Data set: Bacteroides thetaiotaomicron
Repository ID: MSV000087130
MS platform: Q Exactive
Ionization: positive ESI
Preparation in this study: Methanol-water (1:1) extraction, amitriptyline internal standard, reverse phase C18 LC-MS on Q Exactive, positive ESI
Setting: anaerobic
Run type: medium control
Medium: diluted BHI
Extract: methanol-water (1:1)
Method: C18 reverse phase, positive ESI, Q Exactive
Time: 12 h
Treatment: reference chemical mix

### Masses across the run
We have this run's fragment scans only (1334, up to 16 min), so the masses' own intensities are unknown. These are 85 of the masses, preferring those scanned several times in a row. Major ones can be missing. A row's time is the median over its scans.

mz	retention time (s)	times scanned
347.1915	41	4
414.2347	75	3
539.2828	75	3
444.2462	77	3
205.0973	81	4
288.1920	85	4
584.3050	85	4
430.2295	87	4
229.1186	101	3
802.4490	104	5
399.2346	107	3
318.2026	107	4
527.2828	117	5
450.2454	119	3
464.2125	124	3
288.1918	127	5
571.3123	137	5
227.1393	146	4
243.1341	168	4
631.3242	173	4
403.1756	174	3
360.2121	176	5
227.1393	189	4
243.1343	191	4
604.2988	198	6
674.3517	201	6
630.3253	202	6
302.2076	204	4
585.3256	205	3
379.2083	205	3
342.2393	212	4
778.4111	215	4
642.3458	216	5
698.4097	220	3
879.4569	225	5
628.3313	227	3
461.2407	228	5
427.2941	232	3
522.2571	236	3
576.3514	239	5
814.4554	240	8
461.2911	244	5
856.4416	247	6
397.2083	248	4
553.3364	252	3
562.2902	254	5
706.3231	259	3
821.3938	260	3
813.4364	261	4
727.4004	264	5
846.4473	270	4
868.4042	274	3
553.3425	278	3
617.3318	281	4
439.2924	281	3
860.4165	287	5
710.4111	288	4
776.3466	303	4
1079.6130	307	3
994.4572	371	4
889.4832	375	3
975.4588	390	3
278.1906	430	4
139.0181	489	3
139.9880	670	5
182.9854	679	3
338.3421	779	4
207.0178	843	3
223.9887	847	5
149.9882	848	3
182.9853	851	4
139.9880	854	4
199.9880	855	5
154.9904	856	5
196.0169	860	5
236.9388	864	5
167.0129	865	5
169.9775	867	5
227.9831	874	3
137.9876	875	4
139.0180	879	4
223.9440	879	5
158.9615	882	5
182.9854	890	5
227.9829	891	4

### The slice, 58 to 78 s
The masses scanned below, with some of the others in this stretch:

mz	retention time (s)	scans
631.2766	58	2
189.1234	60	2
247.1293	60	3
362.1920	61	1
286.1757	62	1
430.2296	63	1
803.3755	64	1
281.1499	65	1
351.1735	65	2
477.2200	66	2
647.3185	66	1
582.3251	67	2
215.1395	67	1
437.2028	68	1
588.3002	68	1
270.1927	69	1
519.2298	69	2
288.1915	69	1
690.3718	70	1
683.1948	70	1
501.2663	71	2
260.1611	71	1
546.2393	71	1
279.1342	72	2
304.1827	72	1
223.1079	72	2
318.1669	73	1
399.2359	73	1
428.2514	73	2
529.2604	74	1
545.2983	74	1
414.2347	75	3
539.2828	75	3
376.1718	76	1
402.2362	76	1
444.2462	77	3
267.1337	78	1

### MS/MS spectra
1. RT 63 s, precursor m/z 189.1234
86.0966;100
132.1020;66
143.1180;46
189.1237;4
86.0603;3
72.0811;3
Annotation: The ion is C8H17N2O3+. Estimated probability 1.00. Class: Carboxylic acids and derivatives.
Peak assignments: 189.1237 precursor; 143.1180 C7H15N2O+ loss of CH2O2; 132.1020 C6H14NO2+ loss of C2H3NO; 86.0966 C5H12N+ loss of C3H5NO3

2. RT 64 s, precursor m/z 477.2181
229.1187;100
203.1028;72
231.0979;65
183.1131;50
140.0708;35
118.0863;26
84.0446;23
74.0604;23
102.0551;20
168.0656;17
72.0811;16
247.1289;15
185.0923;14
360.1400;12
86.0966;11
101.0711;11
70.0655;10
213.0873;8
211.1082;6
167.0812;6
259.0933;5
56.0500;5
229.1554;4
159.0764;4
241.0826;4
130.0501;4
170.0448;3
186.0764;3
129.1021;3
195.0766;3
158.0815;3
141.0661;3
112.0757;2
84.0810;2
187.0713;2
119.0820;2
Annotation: Ion C19H33N4O10+, likely [M+H]+ of C19H32N4O10; structure open. Estimated probability 1.00. Class: Polypeptides.
Peak assignments: 360.1400 C14H22N3O8+ loss of C5H11NO2; 259.0933 C10H15N2O6+; 247.1289 C10H19N2O5+; 231.0979 C9H15N2O5+; 229.1554 C11H21N2O3+; 229.1187 C10H17N2O4+; 213.0873 C9H13N2O4+; 211.1082 C10H15N2O3+; 203.1028 C8H15N2O4+; 185.0923 C8H13N2O3+; 183.1131 C9H15N2O2+; 168.0656 C8H10NO3+; 167.0812 C8H11N2O2+; 159.0764 C6H11N2O3+; 140.0708 C7H10NO2+; 118.0863 C5H12NO2+; 102.0551 C4H8NO2+; 101.0711 C4H9N2O+; 86.0966 C5H12N+; 84.0446 C4H6NO+; 74.0604 C3H8NO+; 72.0811 C4H10N+; 70.0655 C4H8N+; 56.0500 C3H6N+
Possible structures for C19H32N4O10 [M+H]+ (probability): CC(C)C(NC(=O)C(CCC(=O)O)NC(=O)C(CCC(=O)O)NC(=O)C(N)C(C)O)C(=O)O (in silico): 0.16; not listed: 0.84

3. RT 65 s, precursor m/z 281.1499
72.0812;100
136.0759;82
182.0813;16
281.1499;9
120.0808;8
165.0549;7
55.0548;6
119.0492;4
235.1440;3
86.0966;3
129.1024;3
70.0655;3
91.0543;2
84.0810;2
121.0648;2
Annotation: [M+H]+ of C14H20N2O4. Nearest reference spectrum Val-Tyr, c1cc(O)ccc1CC(NC(=O)C(N)C(C)C)C(=O)O; the fit is partial, so an isomer is as likely. The spectrum does not separate it from Tyrosyl-Valine (CC(C)C(NC(=O)C(N)Cc1ccc(O)cc1)C(=O)O). Class: Carboxylic acids and derivatives.
Peak assignments: 281.1499 precursor; 235.1440 C13H19N2O2+ loss of CH2O2; 182.0813 C9H12NO3+ loss of C5H9NO; 165.0549 C9H9O3+ loss of C5H12N2O; 136.0759 C8H10NO+ loss of C6H11NO3; 119.0492 C8H7O+ loss of C6H14N2O3; 91.0543 C7H7+ loss of C7H14N2O4; 72.0812 C4H10N+; 55.0548 C4H7+

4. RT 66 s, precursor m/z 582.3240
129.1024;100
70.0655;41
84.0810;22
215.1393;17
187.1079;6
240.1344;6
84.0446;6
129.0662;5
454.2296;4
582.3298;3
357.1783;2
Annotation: Ion C26H44N7O8+, likely [M+H]+ of C26H43N7O8; structure open. Estimated probability 0.93. Class: Polypeptides.
Peak assignments: 582.3298 precursor; 240.1344 C11H18N3O3+; 215.1393 C10H19N2O3+; 187.1079 C8H15N2O3+; 129.1024 C6H13N2O+; 129.0662 C5H9N2O2+; 84.0810 C5H10N+; 84.0446 C4H6NO+; 70.0655 C4H8N+
Possible structures for C26H43N7O8 [M+H]+ (probability): CC(C)C(NC(=O)C1CCCN1C(=O)C(CCCCN)NC(=O)C(CCC(N)=O)NC(=O)C1CCC(=O)N1)C(=O)O (in silico): 0.21; not listed: 0.79

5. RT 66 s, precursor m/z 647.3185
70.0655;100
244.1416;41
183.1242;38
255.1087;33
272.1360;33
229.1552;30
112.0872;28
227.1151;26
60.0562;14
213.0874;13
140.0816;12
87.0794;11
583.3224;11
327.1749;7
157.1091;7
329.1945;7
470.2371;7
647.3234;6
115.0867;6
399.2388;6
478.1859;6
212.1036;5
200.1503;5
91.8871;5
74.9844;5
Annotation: The ion is C26H47N8O9S+. Estimated probability 0.90.
Peak assignments: 647.3234 precursor; 478.1859 C19H32N3O9S+ loss of C7H15N5; 272.1360 C10H18N5O4+; 244.1416 C9H18N5O3+; 229.1552 C11H21N2O3+; 212.1036 C9H14N3O3+; 200.1503 C8H18N5O+; 183.1242 C8H15N4O+; 157.1091 C6H13N4O+; 140.0816 C6H10N3O+; 115.0867 C5H11N2O+; 112.0872 C5H10N3+; 70.0655 C4H8N+

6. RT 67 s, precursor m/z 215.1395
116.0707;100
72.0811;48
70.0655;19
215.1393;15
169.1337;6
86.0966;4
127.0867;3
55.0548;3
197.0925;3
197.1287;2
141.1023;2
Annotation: Neutral formula C10H18N2O3 ([M+H]+); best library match Valylproline, SMILES CC(C)C(N)C(=O)N1CCCC1C(=O)O. Compound class: Carboxylic acids and derivatives.
Peak assignments: 215.1393 precursor; 127.0867 C6H11N2O+ loss of C4H8O2; 116.0707 C5H10NO2+ loss of C5H9NO; 86.0966 C5H12N+ loss of C5H7NO3; 72.0811 C4H10N+ valine immonium; 70.0655 C4H8N+ pyrrolinium (proline/pyrrolidine immonium); 55.0548 C4H7+ loss of C6H12N2O3

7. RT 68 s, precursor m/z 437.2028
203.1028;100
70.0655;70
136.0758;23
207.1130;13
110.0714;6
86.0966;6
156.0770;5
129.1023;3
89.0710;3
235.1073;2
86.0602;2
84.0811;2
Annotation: Ion C20H29N4O7+, likely [M+H]+ of C20H28N4O7; structure open. Estimated probability 0.99. Class: Polypeptides.
Peak assignments: 207.1130 C11H15N2O2+; 203.1028 C8H15N2O4+; 156.0770 C6H10N3O2+; 136.0758 C8H10NO+; 110.0714 C5H8N3+; 86.0966 C5H12N+; 70.0655 C4H8N+
Possible structures for C20H28N4O7 [M+H]+ (probability): CC(NC(=O)C(N)Cc1ccc(O)cc1)C(=O)N1CCCC1C(=O)NC(CO)C(=O)O (in silico): 0.10; CC(N)C(=O)NC(Cc1ccc(O)cc1)C(=O)N1CCCC1C(=O)NC(CO)C(=O)O (in silico): 0.06; not listed: 0.84

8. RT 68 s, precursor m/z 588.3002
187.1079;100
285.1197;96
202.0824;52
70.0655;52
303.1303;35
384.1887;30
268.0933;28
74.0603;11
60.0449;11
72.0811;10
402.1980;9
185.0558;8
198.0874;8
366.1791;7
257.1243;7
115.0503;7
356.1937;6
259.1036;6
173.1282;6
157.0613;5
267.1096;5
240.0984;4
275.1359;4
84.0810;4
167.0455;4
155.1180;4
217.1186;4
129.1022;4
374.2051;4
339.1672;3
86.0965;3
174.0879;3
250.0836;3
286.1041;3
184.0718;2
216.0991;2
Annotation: Ion C24H42N7O10+, likely [M+H]+ of C24H41N7O10; structure open. Estimated probability 0.98. Class: Carboxylic acids and derivatives.
Peak assignments: 402.1980 C16H28N5O7+ loss of C8H14N2O3; 384.1887 C16H26N5O6+; 356.1937 C15H26N5O5+; 303.1303 C11H19N4O6+; 285.1197 C11H17N4O5+; 275.1359 C10H19N4O5+; 267.1096 C11H15N4O4+; 240.0984 C10H14N3O4+; 202.0824 C7H12N3O4+; 198.0874 C8H12N3O3+; 187.1079 C8H15N2O3+; 185.0558 C7H9N2O4+; 173.1282 C8H17N2O2+; 167.0455 C7H7N2O3+; 157.0613 C6H9N2O3+; 155.1180 C8H15N2O+; 115.0503 C4H7N2O2+; 84.0810 C5H10N+; 74.0603 C3H8NO+; 72.0811 C4H10N+; 70.0655 C4H8N+; 60.0449 C2H6NO+

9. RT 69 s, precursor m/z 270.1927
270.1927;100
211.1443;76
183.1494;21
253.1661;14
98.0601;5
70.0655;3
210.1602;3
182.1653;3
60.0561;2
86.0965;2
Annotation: Ion C12H24N5O2+, likely [M+H]+ of C12H23N5O2; structure open. Estimated probability 0.98. Class: Carboxylic acids and derivatives.
Peak assignments: 270.1927 precursor; 253.1661 C12H21N4O2+ loss of NH3; 211.1443 C11H19N2O2+ loss of CH5N3; 183.1494 C10H19N2O+ loss of C2H5N3O; 98.0601 C5H8NO+ loss of C7H16N4O; 70.0655 C4H8N+
Possible structures for C12H23N5O2 [M+H]+ (probability): cyclo(L-Leu-Arg), CC(C)CC1NC(=O)C(CCCNC(=N)N)NC1=O: 0.44; CCC(C)C1NC(=O)C(CCCNC(=N)N)NC1=O (in silico): 0.07; not listed: 0.49

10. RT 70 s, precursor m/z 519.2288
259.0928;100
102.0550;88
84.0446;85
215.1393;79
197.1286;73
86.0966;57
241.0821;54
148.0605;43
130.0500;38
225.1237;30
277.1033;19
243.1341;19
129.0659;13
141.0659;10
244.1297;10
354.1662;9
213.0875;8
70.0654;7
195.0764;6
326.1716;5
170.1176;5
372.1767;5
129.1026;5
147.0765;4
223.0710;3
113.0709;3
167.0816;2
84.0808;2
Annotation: Ion C21H35N4O11+, likely [M+H]+ of C21H34N4O11; structure open. Estimated probability 0.99. Class: Polypeptides.
Peak assignments: 372.1767 C16H26N3O7+ loss of C5H9NO4; 354.1662 C16H24N3O6+ loss of C5H11NO5; 326.1716 C15H24N3O5+ loss of C6H11NO6; 277.1033 C10H17N2O7+; 259.0928 C10H15N2O6+; 244.1297 C10H18N3O4+; 243.1341 C11H19N2O4+; 241.0821 C10H13N2O5+; 225.1237 C11H17N2O3+; 215.1393 C10H19N2O3+; 213.0875 C9H13N2O4+; 197.1286 C10H17N2O2+; 195.0764 C9H11N2O3+; 170.1176 C9H16NO2+; 148.0605 C5H10NO4+; 147.0765 C5H11N2O3+; 141.0659 C6H9N2O2+; 130.0500 C5H8NO3+; 129.1026 C6H13N2O+; 129.0659 C5H9N2O2+; 102.0550 C4H8NO2+; 86.0966 C5H12N+; 84.0446 C4H6NO+; 70.0654 C4H8N+
Possible structures for C21H34N4O11 [M+H]+ (probability): CC(C)CC(NC(=O)C(N)CCC(=O)O)C(=O)NC(CCC(=O)O)C(=O)NC(CCC(=O)O)C(=O)O (in silico): 0.15; not listed: 0.85

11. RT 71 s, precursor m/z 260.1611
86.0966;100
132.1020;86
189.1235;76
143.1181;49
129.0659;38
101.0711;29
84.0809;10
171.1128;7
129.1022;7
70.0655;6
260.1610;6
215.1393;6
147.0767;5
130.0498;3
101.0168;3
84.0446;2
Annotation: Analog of Gly-Ile (CCC(C)C(NC(=O)CN)C(=O)O); mass difference +71.0371, +C3H5NO. That gives C11H21N3O4 ([M+H]+). The link is tentative.
Peak assignments: 260.1610 precursor; 215.1393 C10H19N2O3+ loss of CH3NO; 189.1235 C8H17N2O3+ loss of C3H5NO; 171.1128 C8H15N2O2+ loss of C3H7NO2; 143.1181 C7H15N2O+ loss of C4H7NO3; 132.1020 C6H14NO2+ loss of C5H8N2O2; 130.0498 C5H8NO3+ loss of C6H14N2O; 129.1022 C6H13N2O+ loss of C5H9NO3; 86.0966 C5H12N+ loss of C6H10N2O4; 84.0809 C5H10N+ loss of C6H12N2O4; 84.0446 C4H6NO+ loss of C7H16N2O3; 70.0655 C4H8N+ loss of C7H14N2O4

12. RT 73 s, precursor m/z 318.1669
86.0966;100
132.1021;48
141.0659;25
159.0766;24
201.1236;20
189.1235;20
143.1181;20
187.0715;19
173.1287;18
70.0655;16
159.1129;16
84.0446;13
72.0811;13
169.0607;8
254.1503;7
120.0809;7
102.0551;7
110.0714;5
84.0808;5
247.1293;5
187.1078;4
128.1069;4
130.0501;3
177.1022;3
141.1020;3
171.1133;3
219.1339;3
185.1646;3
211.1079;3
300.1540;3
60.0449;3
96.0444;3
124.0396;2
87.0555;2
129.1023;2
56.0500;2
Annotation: Ion C13H24N3O6+, likely [M+H]+ of C13H23N3O6; structure open. Estimated probability 0.97.
Peak assignments: 254.1503 C12H20N3O3+ loss of CH2O2 + H2O; 247.1293 C10H19N2O5+ loss of C3H5NO; 201.1236 C9H17N2O3+ loss of C4H7NO3; 189.1235 C8H17N2O3+ loss of C5H7NO3; 187.0715 C7H11N2O4+ loss of C6H13NO2; 173.1287 C8H17N2O2+ loss of C5H7NO4; 169.0607 C7H9N2O3+ loss of C6H15NO3; 159.1129 C7H15N2O2+ loss of C6H9NO4; 159.0766 C6H11N2O3+ loss of C7H13NO3; 143.1181 C7H15N2O+ loss of C6H9NO5; 141.0659 C6H9N2O2+ loss of C7H15NO4; 132.1021 C6H14NO2+ loss of C7H10N2O4; 120.0809 C8H10N+ loss of C5H14N2O6; 110.0714 C5H8N3+; 102.0551 C4H8NO2+; 86.0966 C5H12N+; 84.0808 C5H10N+; 84.0446 C4H6NO+; 72.0811 C4H10N+; 70.0655 C4H8N+
Possible structures for C13H23N3O6 [M+H]+ (probability): Glu-Gly-Ile, CCC(C)C(NC(=O)CNC(=O)C(N)CCC(=O)O)C(=O)O: 0.09; Glu-Gly-Leu, CC(C)CC(NC(=O)CNC(=O)C(N)CCC(=O)O)C(=O)O: 0.04; Gly-Glu-Ile, CCC(C)C(NC(=O)C(CCC(=O)O)NC(=O)CN)C(=O)O: 0.04; Gly-Glu-Leu, CC(C)CC(NC(=O)C(CCC(=O)O)NC(=O)CN)C(=O)O: 0.03; not listed: 0.80

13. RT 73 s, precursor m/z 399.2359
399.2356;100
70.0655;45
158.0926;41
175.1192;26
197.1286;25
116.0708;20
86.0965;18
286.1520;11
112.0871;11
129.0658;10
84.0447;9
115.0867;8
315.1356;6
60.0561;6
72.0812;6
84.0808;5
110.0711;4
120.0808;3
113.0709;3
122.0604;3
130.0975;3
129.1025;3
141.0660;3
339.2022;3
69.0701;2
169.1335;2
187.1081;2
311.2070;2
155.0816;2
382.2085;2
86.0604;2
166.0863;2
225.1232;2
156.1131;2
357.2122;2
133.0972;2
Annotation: Pyroglutamylisoleucylarginine, C17H30N6O5, [M+H]+, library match (level 2). SMILES N1C(=O)CCC1C(=O)NC(C(=O)NC(CCCN=C(N)N)C(=O)O)C(C)CC Stereochemistry is not determined. Belongs to Organic Polymers / Polypeptides.
Peak assignments: 399.2356 precursor; 382.2085 C17H28N5O5+ loss of NH3; 357.2122 C16H29N4O5+ loss of CH2N2; 339.2022 C16H27N4O4+ loss of CH4N2O; 311.2070 C15H27N4O3+ loss of C2H4N2O2; 225.1232 C11H17N2O3+ loss of C6H14N4O2; 197.1286 C10H17N2O2+; 175.1192 C6H15N4O2+; 169.1335 C9H17N2O+; 158.0926 C6H12N3O2+; 156.1131 C7H14N3O+; 141.0660 C6H9N2O2+; 133.0972 C5H13N2O2+; 130.0975 C5H12N3O+; 129.0658 C5H9N2O2+; 116.0708 C5H10NO2+; 115.0867 C5H11N2O+; 113.0709 C5H9N2O+; 112.0871 C5H10N3+; 110.0711 C5H8N3+; 86.0965 C5H12N+; 84.0808 C5H10N+; 84.0447 C4H6NO+; 72.0812 C4H10N+; 70.0655 C4H8N+; 69.0701 C5H9+

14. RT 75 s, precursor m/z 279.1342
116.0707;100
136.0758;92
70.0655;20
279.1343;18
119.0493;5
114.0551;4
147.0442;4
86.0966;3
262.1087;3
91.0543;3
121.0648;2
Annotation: [M+H]+ of tyrosyl-proline (C14H18N2O4); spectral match. NC(Cc1ccc(O)cc1)C(=O)N1CCCC1C(=O)O. Class: Carboxylic acids and derivatives.
Peak assignments: 279.1343 precursor; 262.1087 C14H16NO4+ loss of NH3; 147.0442 C9H7O2+ loss of C5H12N2O2; 136.0758 C8H10NO+ tyrosine immonium; 121.0648 C8H9O+ loss of C6H10N2O3; 119.0493 C8H7O+ loss of C6H12N2O3; 116.0707 C5H10NO2+ loss of C9H9NO2; 114.0551 C5H8NO2+ loss of C9H11NO2; 91.0543 C7H7+ benzyl/tropylium; 70.0655 C4H8N+ pyrrolinium (proline/pyrrolidine immonium)

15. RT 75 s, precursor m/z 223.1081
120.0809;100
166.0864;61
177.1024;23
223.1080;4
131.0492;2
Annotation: C11H14N2O3, seen as [M+H]+. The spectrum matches Glycyl-L-phenylalanine, NCC(=O)NC(Cc1ccccc1)C(=O)O (MSI level 2). Compound class: Organic acids and derivatives > Carboxylic acids and derivatives.
Peak assignments: 223.1080 precursor; 177.1024 C10H13N2O+ loss of CH2O2; 166.0864 C9H12NO2+ loss of C2H3NO; 131.0492 C9H7O+ loss of C2H8N2O2; 120.0809 C8H10N+ phenylalanine immonium

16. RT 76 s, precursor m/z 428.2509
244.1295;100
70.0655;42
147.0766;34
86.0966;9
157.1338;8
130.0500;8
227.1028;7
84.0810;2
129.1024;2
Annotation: Ion C19H34N5O6+, likely [M+H]+ of C19H33N5O6; structure open. Estimated probability 1.00. Class: Polypeptides.
Peak assignments: 244.1295 C10H18N3O4+ loss of C9H16N2O2; 227.1028 C10H15N2O4+; 157.1338 C8H17N2O+; 147.0766 C5H11N2O3+; 130.0500 C5H8NO3+; 86.0966 C5H12N+; 70.0655 C4H8N+
Possible structures for C19H33N5O6 [M+H]+ (probability): CCC(C)C(NC(=O)C(C)N)C(=O)N1CCCC1C(=O)NC(CCC(N)=O)C(=O)O (in silico): 0.10; CC(C)CC(NC(=O)C(C)N)C(=O)N1CCCC1C(=O)NC(CCC(N)=O)C(=O)O (in silico): 0.07; not listed: 0.83

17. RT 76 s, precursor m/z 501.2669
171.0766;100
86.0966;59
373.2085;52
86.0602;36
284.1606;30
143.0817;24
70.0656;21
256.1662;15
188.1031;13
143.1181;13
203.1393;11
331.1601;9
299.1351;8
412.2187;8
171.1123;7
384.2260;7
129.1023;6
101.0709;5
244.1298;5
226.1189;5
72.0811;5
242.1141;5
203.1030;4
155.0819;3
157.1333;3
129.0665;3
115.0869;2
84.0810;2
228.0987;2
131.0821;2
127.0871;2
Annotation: Ion C21H37N6O8+, likely [M+H]+ of C21H36N6O8; structure open. Estimated probability 0.93. Class: Carboxylic acids and derivatives.
Peak assignments: 412.2187 C18H30N5O6+ loss of C3H7NO2; 373.2085 C16H29N4O6+ loss of C5H8N2O2; 299.1351 C12H19N4O5+; 284.1606 C13H22N3O4+; 256.1662 C12H22N3O3+; 244.1298 C10H18N3O4+; 242.1141 C10H16N3O4+; 226.1189 C10H16N3O3+; 203.1393 C9H19N2O3+; 203.1030 C8H15N2O4+; 188.1031 C7H14N3O3+; 171.1123 C8H15N2O2+; 171.0766 C7H11N2O3+; 143.1181 C7H15N2O+; 143.0817 C6H11N2O2+; 129.1023 C6H13N2O+; 101.0709 C4H9N2O+; 86.0966 C5H12N+; 86.0602 C4H8NO+; 72.0811 C4H10N+; 70.0656 C4H8N+
Possible structures for C21H36N6O8 [M+H]+ (probability): CCC(C)C(NC(=O)CNC(=O)C1CC(O)CN1C(=O)C(C)NC(=O)CN)C(=O)NC(C)C(=O)O (in silico): 0.11; not listed: 0.89

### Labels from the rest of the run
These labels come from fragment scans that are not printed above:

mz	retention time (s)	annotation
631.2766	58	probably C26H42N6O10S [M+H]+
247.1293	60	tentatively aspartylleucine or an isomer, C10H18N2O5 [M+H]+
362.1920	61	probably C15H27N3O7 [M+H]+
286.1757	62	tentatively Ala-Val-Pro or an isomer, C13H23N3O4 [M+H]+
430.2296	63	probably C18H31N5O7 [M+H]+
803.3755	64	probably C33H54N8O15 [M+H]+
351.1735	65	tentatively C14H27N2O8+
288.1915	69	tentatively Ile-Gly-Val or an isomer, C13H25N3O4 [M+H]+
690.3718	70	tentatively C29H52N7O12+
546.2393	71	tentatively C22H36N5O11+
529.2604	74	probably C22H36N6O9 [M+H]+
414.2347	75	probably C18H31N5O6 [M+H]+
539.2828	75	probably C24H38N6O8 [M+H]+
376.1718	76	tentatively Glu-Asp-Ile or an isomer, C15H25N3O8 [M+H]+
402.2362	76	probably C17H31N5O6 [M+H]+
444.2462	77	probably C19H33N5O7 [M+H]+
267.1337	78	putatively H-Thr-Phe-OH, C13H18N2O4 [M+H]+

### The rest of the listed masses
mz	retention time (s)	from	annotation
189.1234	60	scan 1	C8H17N2O3+
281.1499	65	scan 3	tentatively Val-Tyr or an isomer, C14H20N2O4 [M+H]+
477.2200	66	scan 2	probably C19H32N4O10 [M+H]+
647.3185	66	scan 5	C26H47N8O9S+
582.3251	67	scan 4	probably C26H43N7O8 [M+H]+
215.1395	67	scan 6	putatively Valylproline, C10H18N2O3 [M+H]+
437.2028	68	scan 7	probably C20H28N4O7 [M+H]+
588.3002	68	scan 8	probably C24H41N7O10 [M+H]+
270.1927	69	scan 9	probably C12H23N5O2 [M+H]+
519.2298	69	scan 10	probably C21H34N4O11 [M+H]+
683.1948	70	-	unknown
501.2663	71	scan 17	probably C21H36N6O8 [M+H]+
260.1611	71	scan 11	probably C11H21N3O4 [M+H]+
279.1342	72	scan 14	putatively tyrosyl-proline, C14H18N2O4 [M+H]+
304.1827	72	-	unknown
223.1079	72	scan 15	putatively Glycyl-L-phenylalanine, C11H14N2O3 [M+H]+
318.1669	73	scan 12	probably C13H23N3O6 [M+H]+
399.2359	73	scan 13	putatively Pyroglutamylisoleucylarginine or an isomer, C17H30N6O5 [M+H]+
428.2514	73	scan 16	probably C19H33N5O6 [M+H]+
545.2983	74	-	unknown